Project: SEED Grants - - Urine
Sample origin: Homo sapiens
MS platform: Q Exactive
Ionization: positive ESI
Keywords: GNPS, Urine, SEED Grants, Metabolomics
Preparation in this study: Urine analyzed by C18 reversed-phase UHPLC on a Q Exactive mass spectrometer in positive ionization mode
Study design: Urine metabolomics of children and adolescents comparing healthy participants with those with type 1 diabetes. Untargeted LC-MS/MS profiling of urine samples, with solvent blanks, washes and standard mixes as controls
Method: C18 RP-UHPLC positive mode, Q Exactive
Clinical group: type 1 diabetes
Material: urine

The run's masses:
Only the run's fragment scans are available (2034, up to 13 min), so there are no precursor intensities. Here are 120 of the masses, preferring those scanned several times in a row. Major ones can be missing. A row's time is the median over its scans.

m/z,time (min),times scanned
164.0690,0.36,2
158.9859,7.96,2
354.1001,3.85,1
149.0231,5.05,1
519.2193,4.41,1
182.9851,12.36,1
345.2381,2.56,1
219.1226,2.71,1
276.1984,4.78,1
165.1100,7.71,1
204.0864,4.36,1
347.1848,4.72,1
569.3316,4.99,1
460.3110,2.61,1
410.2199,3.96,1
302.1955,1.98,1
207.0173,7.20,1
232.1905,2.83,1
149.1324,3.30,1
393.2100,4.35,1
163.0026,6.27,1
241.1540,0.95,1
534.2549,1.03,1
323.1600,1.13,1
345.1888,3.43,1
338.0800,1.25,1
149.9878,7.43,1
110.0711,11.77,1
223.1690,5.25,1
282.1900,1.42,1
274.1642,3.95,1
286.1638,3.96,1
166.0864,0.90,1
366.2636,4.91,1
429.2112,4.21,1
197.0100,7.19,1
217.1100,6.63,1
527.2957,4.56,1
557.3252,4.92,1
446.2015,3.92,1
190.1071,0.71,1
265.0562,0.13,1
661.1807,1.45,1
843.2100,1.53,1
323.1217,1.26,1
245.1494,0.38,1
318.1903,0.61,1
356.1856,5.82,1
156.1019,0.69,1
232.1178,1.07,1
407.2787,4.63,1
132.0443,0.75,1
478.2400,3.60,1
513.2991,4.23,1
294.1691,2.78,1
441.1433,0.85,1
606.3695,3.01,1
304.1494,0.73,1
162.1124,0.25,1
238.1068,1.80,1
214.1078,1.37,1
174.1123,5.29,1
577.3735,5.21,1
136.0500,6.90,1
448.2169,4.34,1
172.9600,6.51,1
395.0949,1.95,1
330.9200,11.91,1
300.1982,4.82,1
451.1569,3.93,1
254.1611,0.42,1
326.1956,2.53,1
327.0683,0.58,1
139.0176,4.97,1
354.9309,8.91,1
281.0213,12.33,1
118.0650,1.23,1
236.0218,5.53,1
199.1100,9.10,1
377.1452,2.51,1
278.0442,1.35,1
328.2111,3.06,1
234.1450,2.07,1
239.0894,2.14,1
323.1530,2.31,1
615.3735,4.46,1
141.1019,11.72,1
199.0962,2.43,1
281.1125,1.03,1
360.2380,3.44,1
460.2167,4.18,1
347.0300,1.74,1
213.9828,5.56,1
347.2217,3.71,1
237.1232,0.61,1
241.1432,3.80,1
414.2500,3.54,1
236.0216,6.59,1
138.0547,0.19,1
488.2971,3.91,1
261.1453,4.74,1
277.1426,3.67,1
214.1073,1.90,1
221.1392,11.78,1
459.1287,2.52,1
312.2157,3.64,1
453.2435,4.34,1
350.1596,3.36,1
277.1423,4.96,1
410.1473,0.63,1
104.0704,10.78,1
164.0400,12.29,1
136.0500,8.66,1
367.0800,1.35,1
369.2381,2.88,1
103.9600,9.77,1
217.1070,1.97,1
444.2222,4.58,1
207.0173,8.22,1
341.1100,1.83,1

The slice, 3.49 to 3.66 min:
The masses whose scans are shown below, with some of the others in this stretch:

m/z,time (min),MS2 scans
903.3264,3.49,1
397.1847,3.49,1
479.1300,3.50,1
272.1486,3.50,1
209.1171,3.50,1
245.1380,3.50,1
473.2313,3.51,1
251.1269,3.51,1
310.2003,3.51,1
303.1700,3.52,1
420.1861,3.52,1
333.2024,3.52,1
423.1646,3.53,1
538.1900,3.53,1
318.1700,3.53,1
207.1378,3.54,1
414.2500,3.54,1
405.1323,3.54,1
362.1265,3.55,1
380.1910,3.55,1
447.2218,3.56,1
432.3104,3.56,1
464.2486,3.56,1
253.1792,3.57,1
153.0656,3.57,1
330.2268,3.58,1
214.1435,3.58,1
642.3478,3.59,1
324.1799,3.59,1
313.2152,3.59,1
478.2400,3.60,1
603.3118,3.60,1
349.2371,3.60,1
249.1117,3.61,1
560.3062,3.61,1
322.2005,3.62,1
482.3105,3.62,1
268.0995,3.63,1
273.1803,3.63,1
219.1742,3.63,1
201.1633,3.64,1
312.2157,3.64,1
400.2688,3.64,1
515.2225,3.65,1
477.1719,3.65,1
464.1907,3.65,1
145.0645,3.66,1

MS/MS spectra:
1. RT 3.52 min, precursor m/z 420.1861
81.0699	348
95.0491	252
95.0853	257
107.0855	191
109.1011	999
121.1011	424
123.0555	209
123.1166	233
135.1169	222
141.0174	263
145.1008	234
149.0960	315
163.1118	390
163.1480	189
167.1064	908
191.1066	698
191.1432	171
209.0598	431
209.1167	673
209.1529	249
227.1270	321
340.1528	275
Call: C18H30NO10+; most likely C18H26O10 as [M+NH4]+. No structure assigned. (p = 0.91).
Peak formulas, by exact mass: 81.0699: C6H9+ | 95.0491: C6H7O+ | 95.0853: C7H11+ | 107.0855: C8H11+ | 109.1011: C8H13+ | 121.1011: C9H13+ | 123.1166: C9H15+ | 135.1169: C10H15+ | 141.0174: C6H5O4+ | 145.1008: C11H13+ | 149.0960: C10H13O+ | 163.1118: C11H15O+ | 163.1480: C12H19+ | 167.1064: C10H15O2+ | 191.1066: C12H15O2+ | 191.1432: C13H19O+ | 209.0598: C14H9O2+ | 209.1167: C12H17O3+ | 209.1529: C13H21O2+ | 227.1270: C12H19O4+ (loss of C6H11NO6) | 340.1528: C17H24O7+•

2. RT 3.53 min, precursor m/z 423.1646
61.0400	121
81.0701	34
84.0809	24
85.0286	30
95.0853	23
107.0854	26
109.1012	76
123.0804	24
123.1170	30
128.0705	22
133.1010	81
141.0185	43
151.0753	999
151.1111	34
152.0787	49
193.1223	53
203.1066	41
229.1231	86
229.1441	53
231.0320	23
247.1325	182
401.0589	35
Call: Composition C21H27O9+; not identified further. (p = 0.98).
Peak formulas, by exact mass: 109.1012: C8H13+ | 133.1010: C10H13+ | 141.0185: C6H5O4+ | 151.0753: C9H11O2+ | 193.1223: C12H17O2+ | 203.1066: C13H15O2+ | 229.1231: C15H17O2+ (loss of C6H10O7) | 229.1441: C12H21O4+ (loss of C9H6O5) | 247.1325: C15H19O3+ (loss of C6H8O6)

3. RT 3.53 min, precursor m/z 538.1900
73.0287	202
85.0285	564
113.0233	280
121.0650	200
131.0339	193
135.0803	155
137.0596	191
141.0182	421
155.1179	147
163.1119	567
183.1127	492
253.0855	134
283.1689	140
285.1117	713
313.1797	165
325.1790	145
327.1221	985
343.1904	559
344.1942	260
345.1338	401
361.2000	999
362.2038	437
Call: Ion formula probably C25H32NO12+. (p = 0.59).
Peak formulas, by exact mass: 73.0287: C3H5O2+ | 85.0285: C4H5O2+ | 113.0233: C5H5O3+ | 121.0650: C8H9O+ | 131.0339: C5H7O4+ | 135.0803: C9H11O+ | 137.0596: C8H9O2+ | 141.0182: C6H5O4+ | 163.1119: C11H15O+ | 253.0855: C16H13O3+ | 283.1689: C19H23O2+ | 285.1117: C17H17O4+ | 313.1797: C20H25O3+ | 325.1790: C21H25O3+ | 327.1221: C19H19O5+ | 343.1904: C21H27O4+ (loss of C4H5NO8) | 345.1338: C19H21O6+ (loss of C6H11NO6) | 361.2000: C21H29O5+ (loss of C4H3NO7)

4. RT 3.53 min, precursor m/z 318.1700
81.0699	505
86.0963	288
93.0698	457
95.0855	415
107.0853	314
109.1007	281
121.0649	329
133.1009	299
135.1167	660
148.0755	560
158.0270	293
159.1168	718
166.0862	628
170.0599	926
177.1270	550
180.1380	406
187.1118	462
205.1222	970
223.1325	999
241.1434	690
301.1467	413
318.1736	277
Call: Precursor ion composition C18H24NO4+; no structure assigned.
Peak formulas, by exact mass: 81.0699: C6H9+ | 93.0698: C7H9+ | 95.0855: C7H11+ | 107.0853: C8H11+ | 109.1007: C8H13+ | 121.0649: C8H9O+ (loss of C10H15NO3) | 133.1009: C10H13+ (loss of C8H11NO4) | 135.1167: C10H15+ (loss of C8H9NO4) | 159.1168: C12H15+ (loss of C6H9NO4) | 166.0862: C9H12NO2+ (loss of C9H12O2) | 170.0599: C11H8NO+ (loss of C7H16O3) | 177.1270: C12H17O+ (loss of C6H7NO3) | 180.1380: C11H18NO+ (loss of C7H6O3) | 187.1118: C13H15O+ (loss of C5H9NO3) | 205.1222: C13H17O2+ (loss of C5H7NO2) | 223.1325: C13H19O3+ (loss of C5H5NO) | 241.1434: C13H21O4+ (loss of C5H3N)

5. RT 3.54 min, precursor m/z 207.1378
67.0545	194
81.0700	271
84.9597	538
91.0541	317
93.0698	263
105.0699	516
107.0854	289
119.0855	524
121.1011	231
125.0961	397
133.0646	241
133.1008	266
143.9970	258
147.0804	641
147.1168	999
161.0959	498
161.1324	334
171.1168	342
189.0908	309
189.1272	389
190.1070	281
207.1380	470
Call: Composition C13H19O2+; not identified further. (p = 1.00).
Peak formulas, by exact mass: 67.0545: C5H7+ (loss of C8H12O2) | 81.0700: C6H9+ (loss of C7H10O2) | 91.0541: C7H7+ (loss of C6H12O2) | 93.0698: C7H9+ (loss of C6H10O2) | 105.0699: C8H9+ (loss of C5H10O2) | 107.0854: C8H11+ (loss of C5H8O2) | 119.0855: C9H11+ (loss of C4H8O2) | 121.1011: C9H13+ (loss of C4H6O2) | 125.0961: C8H13O+ (loss of C5H6O) | 133.0646: C9H9O+ (loss of C4H10O) | 133.1008: C10H13+ (loss of C3H6O2) | 147.0804: C10H11O+ (loss of C3H8O) | 147.1168: C11H15+ (loss of C2H4O2) | 161.0959: C11H13O+ (loss of C2H6O) | 161.1324: C12H17+ (loss of CH2O2) | 171.1168: C13H15+ (loss of 2 H2O) | 189.1272: C13H17O+ (loss of H2O) | 207.1380: precursor

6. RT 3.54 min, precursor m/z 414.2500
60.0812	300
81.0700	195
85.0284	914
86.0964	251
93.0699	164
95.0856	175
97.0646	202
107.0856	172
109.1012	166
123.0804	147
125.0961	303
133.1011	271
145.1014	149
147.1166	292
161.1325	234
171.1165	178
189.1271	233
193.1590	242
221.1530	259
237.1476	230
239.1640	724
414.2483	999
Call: Composition C21H36NO7+; not identified further. (p = 0.93).
Peak formulas, by exact mass: 60.0812: C3H10N+ | 81.0700: C6H9+ | 85.0284: C4H5O2+ | 86.0964: C5H12N+ | 93.0699: C7H9+ | 95.0856: C7H11+ | 97.0646: C6H9O+ | 107.0856: C8H11+ | 109.1012: C8H13+ | 123.0804: C8H11O+ | 125.0961: C8H13O+ | 133.1011: C10H13+ | 145.1014: C11H13+ | 147.1166: C11H15+ | 161.1325: C12H17+ | 171.1165: C13H15+ | 189.1271: C13H17O+ | 193.1590: C13H21O+ | 221.1530: C14H21O2+ (loss of C7H15NO5) | 237.1476: C14H21O3+ (loss of C7H15NO4) | 239.1640: C14H23O3+ (loss of C7H13NO4) | 414.2483: precursor

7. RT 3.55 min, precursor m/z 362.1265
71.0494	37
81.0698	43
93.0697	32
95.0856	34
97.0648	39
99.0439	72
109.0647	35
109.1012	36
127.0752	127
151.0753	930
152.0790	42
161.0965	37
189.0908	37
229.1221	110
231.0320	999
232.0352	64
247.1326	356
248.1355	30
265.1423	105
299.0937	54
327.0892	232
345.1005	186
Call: C15H24NO7S+; most likely C15H20O7S as [M+NH4]+. No structure assigned. (p = 0.97).
Peak formulas, by exact mass: 81.0698: C6H9+ | 99.0439: C5H7O2+ | 127.0752: C7H11O2+ | 151.0753: C9H11O2+ | 231.0320: C9H11O5S+ (loss of C6H13NO2) | 265.1423: C15H21O4+ (loss of H3NO3S) | 299.0937: C14H19O5S+ (loss of CH5NO2) | 327.0892: C15H19O6S+ (loss of H2O + NH3) | 345.1005: C15H21O7S+ (loss of NH3)
Candidates for C15H20O7S [M+NH4]+, with the chance of each: 0.49 gamma-CEHC sulfate, Cc1c(OS(=O)(=O)O)cc2c(c1C)OC(C)(CCC(=O)O)CC2 | 0.03 CC1(CCC(=O)O)CCc2cccc(CCOS(=O)(=O)O)c2O1 | 0.48 none of these

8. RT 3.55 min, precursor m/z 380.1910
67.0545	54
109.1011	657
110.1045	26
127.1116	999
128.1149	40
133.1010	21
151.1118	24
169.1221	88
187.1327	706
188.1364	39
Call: C16H30NO9+; most likely C16H26O9 as [M+NH4]+. No structure assigned. (p = 0.98).
Peak formulas, by exact mass: 67.0545: C5H7+ | 109.1011: C8H13+ | 127.1116: C8H15O+ | 169.1221: C10H17O2+ | 187.1327: C10H19O3+ (loss of C6H11NO6)

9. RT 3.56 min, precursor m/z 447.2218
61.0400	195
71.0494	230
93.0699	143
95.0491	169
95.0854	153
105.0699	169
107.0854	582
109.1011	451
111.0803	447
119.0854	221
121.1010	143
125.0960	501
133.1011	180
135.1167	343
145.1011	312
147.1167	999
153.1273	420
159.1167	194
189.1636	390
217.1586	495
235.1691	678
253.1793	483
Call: Composition C21H35O10+; not identified further. (p = 0.98).
Peak formulas, by exact mass: 71.0494: C4H7O+ | 93.0699: C7H9+ | 95.0491: C6H7O+ | 95.0854: C7H11+ | 105.0699: C8H9+ | 107.0854: C8H11+ | 109.1011: C8H13+ | 111.0803: C7H11O+ | 119.0854: C9H11+ | 121.1010: C9H13+ | 125.0960: C8H13O+ | 133.1011: C10H13+ | 135.1167: C10H15+ | 145.1011: C11H13+ | 147.1167: C11H15+ | 153.1273: C10H17O+ | 159.1167: C12H15+ | 189.1636: C14H21+ | 217.1586: C15H21O+ | 235.1691: C15H23O2+ | 253.1793: C15H25O3+ (loss of C6H10O7)

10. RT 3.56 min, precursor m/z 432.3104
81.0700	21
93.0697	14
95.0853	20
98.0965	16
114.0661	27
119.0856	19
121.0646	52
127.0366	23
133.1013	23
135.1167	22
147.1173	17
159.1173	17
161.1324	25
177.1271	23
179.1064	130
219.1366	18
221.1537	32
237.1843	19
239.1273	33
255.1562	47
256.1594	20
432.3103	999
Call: Composition C26H42NO4+; not identified further. (p = 0.99).
Peak formulas, by exact mass: 81.0700: C6H9+ | 93.0697: C7H9+ | 95.0853: C7H11+ | 98.0965: C6H12N+ | 119.0856: C9H11+ | 121.0646: C8H9O+ | 133.1013: C10H13+ | 135.1167: C10H15+ | 147.1173: C11H15+ | 159.1173: C12H15+ | 161.1324: C12H17+ | 177.1271: C12H17O+ | 179.1064: C11H15O2+ | 221.1537: C14H21O2+ | 237.1843: C15H25O2+ (loss of C11H17NO2) | 239.1273: C13H19O4+ (loss of C13H23N) | 432.3103: precursor

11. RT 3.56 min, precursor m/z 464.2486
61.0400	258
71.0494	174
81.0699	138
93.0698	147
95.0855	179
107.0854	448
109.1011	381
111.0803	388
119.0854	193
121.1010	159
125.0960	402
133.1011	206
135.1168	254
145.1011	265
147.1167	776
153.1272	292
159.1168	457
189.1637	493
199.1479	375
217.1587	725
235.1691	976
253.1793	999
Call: C21H38NO10+; most likely C21H34O10 as [M+NH4]+. No structure assigned. (p = 0.97).
Peak formulas, by exact mass: 71.0494: C4H7O+ | 81.0699: C6H9+ | 93.0698: C7H9+ | 95.0855: C7H11+ | 107.0854: C8H11+ | 109.1011: C8H13+ | 111.0803: C7H11O+ | 119.0854: C9H11+ | 121.1010: C9H13+ | 125.0960: C8H13O+ | 133.1011: C10H13+ | 135.1168: C10H15+ | 145.1011: C11H13+ | 147.1167: C11H15+ | 153.1272: C10H17O+ | 159.1168: C12H15+ | 189.1637: C14H21+ | 199.1479: C15H19+ | 217.1587: C15H21O+ | 235.1691: C15H23O2+ | 253.1793: C15H25O3+

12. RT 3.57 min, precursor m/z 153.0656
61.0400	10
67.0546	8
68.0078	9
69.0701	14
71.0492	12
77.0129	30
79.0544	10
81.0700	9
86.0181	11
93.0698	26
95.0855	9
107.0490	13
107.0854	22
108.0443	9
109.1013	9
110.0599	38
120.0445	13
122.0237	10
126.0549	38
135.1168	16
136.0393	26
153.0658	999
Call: [M+H]+ of C7H8N2O2, probably N1-Methyl-2-pyridone-5-carboxamide, Cn1cc(C(N)=O)ccc1=O. (p = 0.80).
Peak formulas, by exact mass: 67.0546: C5H7+ (loss of C2H2N2O2) | 69.0701: C5H9+ (loss of C2N2O2) | 71.0492: C4H7O+ (loss of C3H2N2O) | 77.0129: C4HN2+ (loss of C3H8O2) | 79.0544: C6H7+ (loss of CH2N2O2) | 81.0700: C6H9+ (loss of CN2O2) | 108.0443: C6H6NO+ (loss of CH3NO) | 110.0599: C6H8NO+ (loss of HNCO) | 122.0237: C6H4NO2+ (loss of CH5N) | 126.0549: C6H8NO2+ (loss of HCN) | 136.0393: C7H6NO2+ (loss of NH3) | 153.0658: precursor
Candidates for C7H8N2O2 [M+H]+, with the chance of each: 0.80 N1-Methyl-2-pyridone-5-carboxamide, Cn1cc(C(N)=O)ccc1=O | 0.20 none of these

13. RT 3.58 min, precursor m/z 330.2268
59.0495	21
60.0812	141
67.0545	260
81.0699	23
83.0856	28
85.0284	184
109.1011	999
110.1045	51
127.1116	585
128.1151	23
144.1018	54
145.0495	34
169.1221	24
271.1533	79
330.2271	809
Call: C17H32NO5+; most likely C17H31NO5 as [M+H]+. No structure assigned. (p = 0.90).
Peak formulas, by exact mass: 60.0812: C3H10N+ | 67.0545: C5H7+ | 85.0284: C4H5O2+ | 109.1011: C8H13+ | 127.1116: C8H15O+ | 144.1018: C7H14NO2+ (loss of C10H18O3) | 271.1533: C14H23O5+ (loss of C3H9N) | 330.2271: precursor

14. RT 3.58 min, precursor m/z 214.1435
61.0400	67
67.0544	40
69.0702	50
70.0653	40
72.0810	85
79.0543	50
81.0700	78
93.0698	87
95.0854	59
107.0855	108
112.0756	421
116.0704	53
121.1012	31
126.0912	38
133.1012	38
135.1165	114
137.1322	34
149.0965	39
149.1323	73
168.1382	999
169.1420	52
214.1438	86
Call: Composition C11H20NO3+; not identified further. May be an in-source fragment. (p = 1.00).
Peak formulas, by exact mass: 67.0544: C5H7+ (loss of C6H13NO3) | 69.0702: C5H9+ (loss of C6H11NO3) | 70.0653: C4H8N+ (loss of C7H12O3) | 72.0810: C4H10N+ (loss of C7H10O3) | 79.0543: C6H7+ (loss of C5H13NO3) | 81.0700: C6H9+ (loss of C5H11NO3) | 93.0698: C7H9+ (loss of C4H11NO3) | 95.0854: C7H11+ (loss of C4H9NO3) | 107.0855: C8H11+ (loss of C3H9NO3) | 112.0756: C6H10NO+ (loss of C5H10O2) | 116.0704: C5H10NO2+ (loss of C6H10O) | 135.1165: C10H15+ (loss of CH5NO3) | 168.1382: C10H18NO+ (loss of CH2O2) | 214.1438: precursor

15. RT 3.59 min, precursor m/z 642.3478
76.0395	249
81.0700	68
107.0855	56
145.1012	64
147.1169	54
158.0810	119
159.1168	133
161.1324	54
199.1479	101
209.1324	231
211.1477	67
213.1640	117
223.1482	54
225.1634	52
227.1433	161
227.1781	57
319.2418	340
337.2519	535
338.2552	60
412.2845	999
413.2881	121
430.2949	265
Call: Tentatively CC(CCC(=O)NCC(=O)O)C1CCC2C3C(O)CC4CC(OC5OC(C(=O)O)C(O)C(O)C5O)CCC4(C)C3CC(O)C12C or a related isomer (C32H51NO12, [M+H]+). (p = 0.52). Class: Steroids and steroid derivatives.
Peak formulas, by exact mass: 76.0395: C2H6NO2+ | 81.0700: C6H9+ | 107.0855: C8H11+ | 145.1012: C11H13+ | 147.1169: C11H15+ | 158.0810: C7H12NO3+ | 159.1168: C12H15+ | 161.1324: C12H17+ | 199.1479: C15H19+ | 209.1324: C16H17+ | 211.1477: C16H19+ | 213.1640: C16H21+ | 223.1482: C17H19+ | 225.1634: C17H21+ | 227.1433: C16H19O+ | 319.2418: C24H31+ | 337.2519: C24H33O+ | 412.2845: C26H38NO3+ | 430.2949: C26H40NO4+
Candidates for C32H51NO12 [M+H]+, with the chance of each: 0.19 CC(CCC(=O)NCC(=O)O)C1CCC2C3C(O)CC4CC(OC5OC(C(=O)O)C(O)C(O)C5O)CCC4(C)C3CC(O)C12C | 0.04 CC(CCC(=O)NCC(=O)O)C1CCC2C3CCC4CC(OC5OC(C(=O)O)C(O)C(O)C5O)CC(O)C4(C)C3CC(O)C12C | 0.03 CC(CCC(=O)NCC(=O)O)C1CCC2C3C(O)CC4CC(O)CCC4(C)C3CC(OC3OC(C(=O)O)C(O)C(O)C3O)C12C (in silico) | 0.74 none of these

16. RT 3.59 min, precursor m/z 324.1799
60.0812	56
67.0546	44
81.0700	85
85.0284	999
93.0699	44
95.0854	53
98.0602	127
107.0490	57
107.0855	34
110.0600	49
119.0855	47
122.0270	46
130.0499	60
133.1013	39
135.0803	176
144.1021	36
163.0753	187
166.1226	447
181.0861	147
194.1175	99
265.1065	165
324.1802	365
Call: C17H26NO5+; most likely C17H25NO5 as [M+H]+. No structure assigned. (p = 0.81).
Peak formulas, by exact mass: 60.0812: C3H10N+ | 67.0546: C5H7+ | 81.0700: C6H9+ | 85.0284: C4H5O2+ | 93.0699: C7H9+ | 95.0854: C7H11+ | 98.0602: C5H8NO+ | 107.0490: C7H7O+ | 110.0600: C6H8NO+ | 119.0855: C9H11+ | 130.0499: C5H8NO3+ (loss of C12H18O2) | 135.0803: C9H11O+ (loss of C8H15NO4) | 163.0753: C10H11O2+ (loss of C7H15NO3) | 166.1226: C10H16NO+ (loss of C7H10O4) | 181.0861: C10H13O3+ (loss of C7H13NO2) | 194.1175: C11H16NO2+ (loss of C6H10O3) | 265.1065: C14H17O5+ (loss of C3H9N) | 324.1802: precursor

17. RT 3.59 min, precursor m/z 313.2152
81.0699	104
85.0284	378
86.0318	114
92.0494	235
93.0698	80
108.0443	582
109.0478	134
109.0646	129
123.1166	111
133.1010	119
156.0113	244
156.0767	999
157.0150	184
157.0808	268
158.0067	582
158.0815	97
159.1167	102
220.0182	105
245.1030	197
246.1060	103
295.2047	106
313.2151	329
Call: Ion formula probably C21H29O2+. This scan alone may not settle the call. Some main peaks are unassigned, so the spectrum may be mixed.

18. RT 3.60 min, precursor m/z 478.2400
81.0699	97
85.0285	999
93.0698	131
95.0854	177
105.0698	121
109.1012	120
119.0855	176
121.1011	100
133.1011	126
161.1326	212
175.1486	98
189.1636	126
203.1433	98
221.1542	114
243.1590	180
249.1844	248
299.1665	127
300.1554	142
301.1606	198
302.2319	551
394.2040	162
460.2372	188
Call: Fragments with one fitting formula: 161.1326 C12H17+, 133.1011 C10H13+, 121.1011 C9H13+, 119.0855 C9H11+, 109.1012 C8H13+, 105.0698 C8H9+, 95.0854 C7H11+, 93.0698 C7H9+, 85.0285 C4H5O2+, 81.0699 C6H9+. No formula scored well. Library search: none.

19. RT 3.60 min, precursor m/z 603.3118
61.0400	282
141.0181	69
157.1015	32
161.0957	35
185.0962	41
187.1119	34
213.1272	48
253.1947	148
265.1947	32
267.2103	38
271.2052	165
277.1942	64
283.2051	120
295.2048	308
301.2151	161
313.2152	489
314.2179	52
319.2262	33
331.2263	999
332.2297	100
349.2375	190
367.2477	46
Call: Formula candidates: C28H47N2O12+ 0.27. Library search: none.

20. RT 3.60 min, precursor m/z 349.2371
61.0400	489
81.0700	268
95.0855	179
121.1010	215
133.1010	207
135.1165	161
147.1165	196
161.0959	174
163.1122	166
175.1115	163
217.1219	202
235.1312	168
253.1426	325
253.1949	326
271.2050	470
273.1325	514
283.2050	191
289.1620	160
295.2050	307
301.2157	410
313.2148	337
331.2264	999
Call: C21H33O4+; most likely C21H32O4 as [M+H]+. No structure assigned. (p = 0.77).
Peak formulas, by exact mass: 81.0700: C6H9+ | 95.0855: C7H11+ | 121.1010: C9H13+ | 133.1010: C10H13+ | 135.1165: C10H15+ | 147.1165: C11H15+ | 161.0959: C11H13O+ (loss of C10H20O3) | 163.1122: C11H15O+ (loss of C10H18O3) | 175.1115: C12H15O+ (loss of C9H18O3) | 217.1219: C14H17O2+ (loss of C7H16O2) | 253.1426: C14H21O4+ (loss of C7H12) | 253.1949: C19H25+ | 271.2050: C19H27O+ (loss of C2H6O3) | 283.2050: C20H27O+ | 295.2050: C21H27O+ (loss of 3 H2O) | 301.2157: C20H29O2+ (loss of CH4O2) | 313.2148: C21H29O2+ (loss of 2 H2O) | 331.2264: C21H31O3+ (loss of H2O)
Candidates for C21H32O4 [M+H]+, with the chance of each: 0.14 Alfadolone, CC12CC(=O)C3C(CCC4CC(O)CCC43C)C1CCC2C(=O)CO | 0.10 CC(=O)C1(O)CCC2C3CCC4CC(O)CCC4(C)C3C(=O)CC21C | 0.76 none of these

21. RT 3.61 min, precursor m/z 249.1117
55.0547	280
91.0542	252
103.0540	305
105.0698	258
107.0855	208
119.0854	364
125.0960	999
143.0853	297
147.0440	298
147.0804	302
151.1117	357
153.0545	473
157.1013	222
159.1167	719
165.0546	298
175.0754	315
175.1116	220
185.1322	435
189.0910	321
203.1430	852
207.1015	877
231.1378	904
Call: Composition C14H17O4+; not identified further. (p = 0.99).
Peak formulas, by exact mass: 55.0547: C4H7+ (loss of C10H10O4) | 91.0542: C7H7+ (loss of C7H10O4) | 103.0540: C8H7+ (loss of C6H10O4) | 105.0698: C8H9+ (loss of C6H8O4) | 107.0855: C8H11+ (loss of C6H6O4) | 119.0854: C9H11+ (loss of C5H6O4) | 125.0960: C8H13O+ (loss of C6H4O3) | 143.0853: C11H11+ (loss of C3H6O4) | 147.0440: C9H7O2+ (loss of C5H10O2) | 147.0804: C10H11O+ (loss of C4H6O3) | 151.1117: C10H15O+ (loss of C4H2O3) | 153.0545: C8H9O3+ (loss of C6H8O) | 157.1013: C12H13+ (loss of C2H4O4) | 159.1167: C12H15+ (loss of C2H2O4) | 165.0546: C9H9O3+ (loss of C5H8O) | 175.0754: C11H11O2+ (loss of C3H6O2) | 175.1116: C12H15O+ (loss of C2H2O3) | 189.0910: C12H13O2+ (loss of C2H4O2) | 207.1015: C12H15O3+ (loss of C2H2O)

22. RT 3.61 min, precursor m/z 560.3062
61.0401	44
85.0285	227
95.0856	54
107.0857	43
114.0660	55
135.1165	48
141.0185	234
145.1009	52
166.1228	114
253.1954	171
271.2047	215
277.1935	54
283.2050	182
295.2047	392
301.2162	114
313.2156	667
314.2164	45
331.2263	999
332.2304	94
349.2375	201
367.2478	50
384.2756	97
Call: C27H46NO11+; most likely C27H42O11 as [M+NH4]+. No structure assigned. (p = 0.89).
Peak formulas, by exact mass: 85.0285: C4H5O2+ | 95.0856: C7H11+ | 107.0857: C8H11+ | 135.1165: C10H15+ | 141.0185: C6H5O4+ | 145.1009: C11H13+ | 166.1228: C10H16NO+ | 253.1954: C19H25+ | 271.2047: C19H27O+ | 283.2050: C20H27O+ | 295.2047: C21H27O+ | 301.2162: C20H29O2+ | 331.2263: C21H31O3+ | 349.2375: C21H33O4+ | 367.2478: C21H35O5+ (loss of C6H11NO6) | 384.2756: C21H38NO5+ (loss of C6H8O6)
Candidates for C27H42O11 [M+NH4]+, with the chance of each: 0.12 CC12CCC(OC3OC(C(=O)O)C(O)C(O)C3O)CC1CCC1C2C(O)CC2(C)C1CCC2(O)C(=O)CO | 0.09 Cortolone-3-glucuronide, CC12CC(OC3OC(C(=O)O)C(O)C(O)C3O)CCC1CCC1C2C(=O)CC2(C)C1CCC2(O)C(O)CO | 0.79 none of these

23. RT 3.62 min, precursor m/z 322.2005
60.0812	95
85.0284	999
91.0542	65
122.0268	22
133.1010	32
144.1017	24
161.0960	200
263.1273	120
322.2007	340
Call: Composition C18H28NO4+; not identified further. (p = 1.00). Class: Fatty Acyls.
Peak formulas, by exact mass: 60.0812: C3H10N+ | 85.0284: C4H5O2+ | 91.0542: C7H7+ | 161.0960: C11H13O+ (loss of C7H15NO3) | 263.1273: C15H19O4+ (loss of C3H9N) | 322.2007: precursor

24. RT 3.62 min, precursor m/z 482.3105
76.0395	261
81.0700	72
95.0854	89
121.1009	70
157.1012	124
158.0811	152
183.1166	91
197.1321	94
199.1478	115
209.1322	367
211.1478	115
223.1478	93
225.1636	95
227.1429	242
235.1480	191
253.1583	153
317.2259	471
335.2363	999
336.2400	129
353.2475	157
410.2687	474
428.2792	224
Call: C26H44NO7+; most likely C26H43NO7 as [M+H]+. No structure assigned. This scan alone may not settle the call. (p = 0.91).
Peak formulas, by exact mass: 76.0395: C2H6NO2+ | 81.0700: C6H9+ | 95.0854: C7H11+ | 121.1009: C9H13+ | 157.1012: C12H13+ | 158.0811: C7H12NO3+ | 183.1166: C14H15+ | 197.1321: C15H17+ | 199.1478: C15H19+ | 209.1322: C16H17+ | 211.1478: C16H19+ | 223.1478: C17H19+ | 225.1636: C17H21+ | 227.1429: C16H19O+ | 235.1480: C18H19+ | 253.1583: C18H21O+ | 317.2259: C24H29+ | 335.2363: C24H31O+ | 353.2475: C24H33O2+ | 410.2687: C26H36NO3+ | 428.2792: C26H38NO4+ (loss of 3 H2O)

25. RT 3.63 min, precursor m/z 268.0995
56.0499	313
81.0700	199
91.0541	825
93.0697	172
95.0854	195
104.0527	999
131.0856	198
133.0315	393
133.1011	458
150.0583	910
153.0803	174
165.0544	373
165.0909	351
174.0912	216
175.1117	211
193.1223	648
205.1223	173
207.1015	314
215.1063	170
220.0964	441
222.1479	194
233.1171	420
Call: C13H18NO3S+; most likely C13H17NO3S as [M+H]+. No structure assigned. (p = 0.98).
Peak formulas, by exact mass: 56.0499: C3H6N+ | 81.0700: C6H9+ (loss of C7H9NO3S) | 91.0541: C7H7+ (loss of C6H11NO3S) | 93.0697: C7H9+ (loss of C6H9NO3S) | 95.0854: C7H11+ (loss of C6H7NO3S) | 104.0527: C4H10NS+ (loss of C9H8O3) | 131.0856: C10H11+ (loss of C3H7NO3S) | 133.0315: C5H9O2S+ (loss of C8H9NO) | 133.1011: C10H13+ (loss of C3H5NO3S) | 150.0583: C5H12NO2S+ (loss of C8H6O) | 165.0544: C9H9O3+ (loss of C4H9NS) | 165.0909: C10H13O2+ (loss of C3H5NOS) | 174.0912: C11H12NO+ (loss of C2H6O2S) | 175.1117: C12H15O+ (loss of CH3NO2S) | 193.1223: C12H17O2+ (loss of CHNOS) | 205.1223: C13H17O2+ (loss of HNOS) | 207.1015: C12H15O3+ (loss of CH3NS) | 220.0964: C12H14NO3+ (loss of CH4S)
Candidates for C13H17NO3S [M+H]+, with the chance of each: 0.13 N-phenylacetyl-methionine, CSCCC(NC(=O)Cc1ccccc1)C(=O)O | 0.87 none of these

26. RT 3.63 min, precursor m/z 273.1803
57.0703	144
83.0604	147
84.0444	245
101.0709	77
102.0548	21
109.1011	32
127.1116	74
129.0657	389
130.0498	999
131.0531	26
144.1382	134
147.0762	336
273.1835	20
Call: Level 2: C13H24N2O4 | [M+H]+ | CCCCCCCC(=O)NC(CCC(N)=O)C(=O)O.
Peak formulas, by exact mass: 57.0703: C4H9+ (*CCCC) | 83.0604: C4H7N2+ (loss of C9H18O4) | 84.0444: C4H6NO+ (loss of C9H19NO3) | 101.0709: C4H9N2O+ (loss of C9H16O3) | 102.0548: C4H8NO2+ (loss of C9H17NO2) | 109.1011: C8H13+ (loss of C5H12N2O4) | 127.1116: C8H15O+ (*C(=O)CCCCCCC) | 129.0657: C5H9N2O2+ (loss of C8H16O2) | 130.0498: C5H8NO3+ (*C(CCC(N)=O)C(=O)O) | 144.1382: C8H18NO+ (*NC(=O)CCCCCCC) | 147.0762: C5H11N2O3+ (*NC(CCC(N)=O)C(=O)O) | 273.1835: precursor

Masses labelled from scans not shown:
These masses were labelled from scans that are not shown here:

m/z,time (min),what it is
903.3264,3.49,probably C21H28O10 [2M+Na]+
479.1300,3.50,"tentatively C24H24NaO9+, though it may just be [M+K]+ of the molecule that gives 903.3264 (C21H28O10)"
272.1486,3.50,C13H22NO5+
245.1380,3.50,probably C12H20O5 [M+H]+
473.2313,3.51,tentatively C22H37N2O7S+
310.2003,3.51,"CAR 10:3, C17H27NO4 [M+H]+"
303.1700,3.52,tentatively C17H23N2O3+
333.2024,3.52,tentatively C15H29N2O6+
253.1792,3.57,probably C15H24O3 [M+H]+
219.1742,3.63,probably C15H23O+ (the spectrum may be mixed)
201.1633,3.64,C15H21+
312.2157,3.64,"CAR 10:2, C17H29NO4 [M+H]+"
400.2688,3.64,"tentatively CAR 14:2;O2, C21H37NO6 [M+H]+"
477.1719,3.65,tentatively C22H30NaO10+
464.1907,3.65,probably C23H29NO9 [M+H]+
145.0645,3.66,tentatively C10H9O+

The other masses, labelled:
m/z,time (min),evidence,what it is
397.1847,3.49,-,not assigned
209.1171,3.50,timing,probably [M+H-2H2O]+ of the molecule that gives 245.1380 (C12H20O5)
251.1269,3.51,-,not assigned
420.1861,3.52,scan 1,probably C18H26O10 [M+NH4]+
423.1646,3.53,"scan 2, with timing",probably [M+H-H2O]+ of the molecule that gives 903.3264 (C21H28O10)
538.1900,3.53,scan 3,tentatively C25H32NO12+
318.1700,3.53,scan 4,C18H24NO4+
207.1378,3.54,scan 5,C13H19O2+
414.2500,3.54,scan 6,C21H36NO7+
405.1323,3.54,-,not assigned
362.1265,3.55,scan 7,probably C15H20O7S [M+NH4]+
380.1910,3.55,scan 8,probably C16H26O9 [M+NH4]+
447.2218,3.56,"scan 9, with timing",probably [M+H]+ of the molecule that gives 464.2486 (C21H34O10)
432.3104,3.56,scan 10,C26H42NO4+
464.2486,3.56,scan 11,probably C21H34O10 [M+NH4]+
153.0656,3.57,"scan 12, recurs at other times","likely N1-Methyl-2-pyridone-5-carboxamide, C7H8N2O2 [M+H]+ (perhaps background, or a peak's tail)"
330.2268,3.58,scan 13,probably C17H31NO5 [M+H]+
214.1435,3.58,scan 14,C11H20NO3+
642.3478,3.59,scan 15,"tentatively CC(CCC(=O)NCC(=O)O)C1CCC2C3C(O)CC4CC(OC5OC(C(=O)O)C(O)C(O)C5O)CCC4(C)C3CC(O)C12C or an isomer, C32H51NO12 [M+H]+"
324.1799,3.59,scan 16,probably C17H25NO5 [M+H]+
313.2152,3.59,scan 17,tentatively C21H29O2+ (the spectrum may be mixed)
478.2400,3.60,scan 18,not assigned
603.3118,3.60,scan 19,not assigned
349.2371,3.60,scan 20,probably C21H32O4 [M+H]+
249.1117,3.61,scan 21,C14H17O4+
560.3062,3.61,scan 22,probably C27H42O11 [M+NH4]+
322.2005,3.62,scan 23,C18H28NO4+
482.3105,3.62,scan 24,probably C26H43NO7 [M+H]+
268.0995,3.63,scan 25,probably C13H17NO3S [M+H]+
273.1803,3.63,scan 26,"putatively CCCCCCCC(=O)NC(CCC(N)=O)C(=O)O, C13H24N2O4 [M+H]+"
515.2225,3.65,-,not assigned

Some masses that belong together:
- At 3.49 min, 2 masses probably come from one molecule, C21H28O10: 903.3264 [2M+Na]+ and 423.1646 [M+H-H2O]+.
- At 3.50 min, 2 masses probably come from one molecule, C12H20O5: 245.1380 [M+H]+ and 209.1171 [M+H-2H2O]+.
- At 3.56 min, 2 masses probably come from one molecule, C21H34O10: 464.2486 [M+NH4]+ and 447.2218 [M+H]+.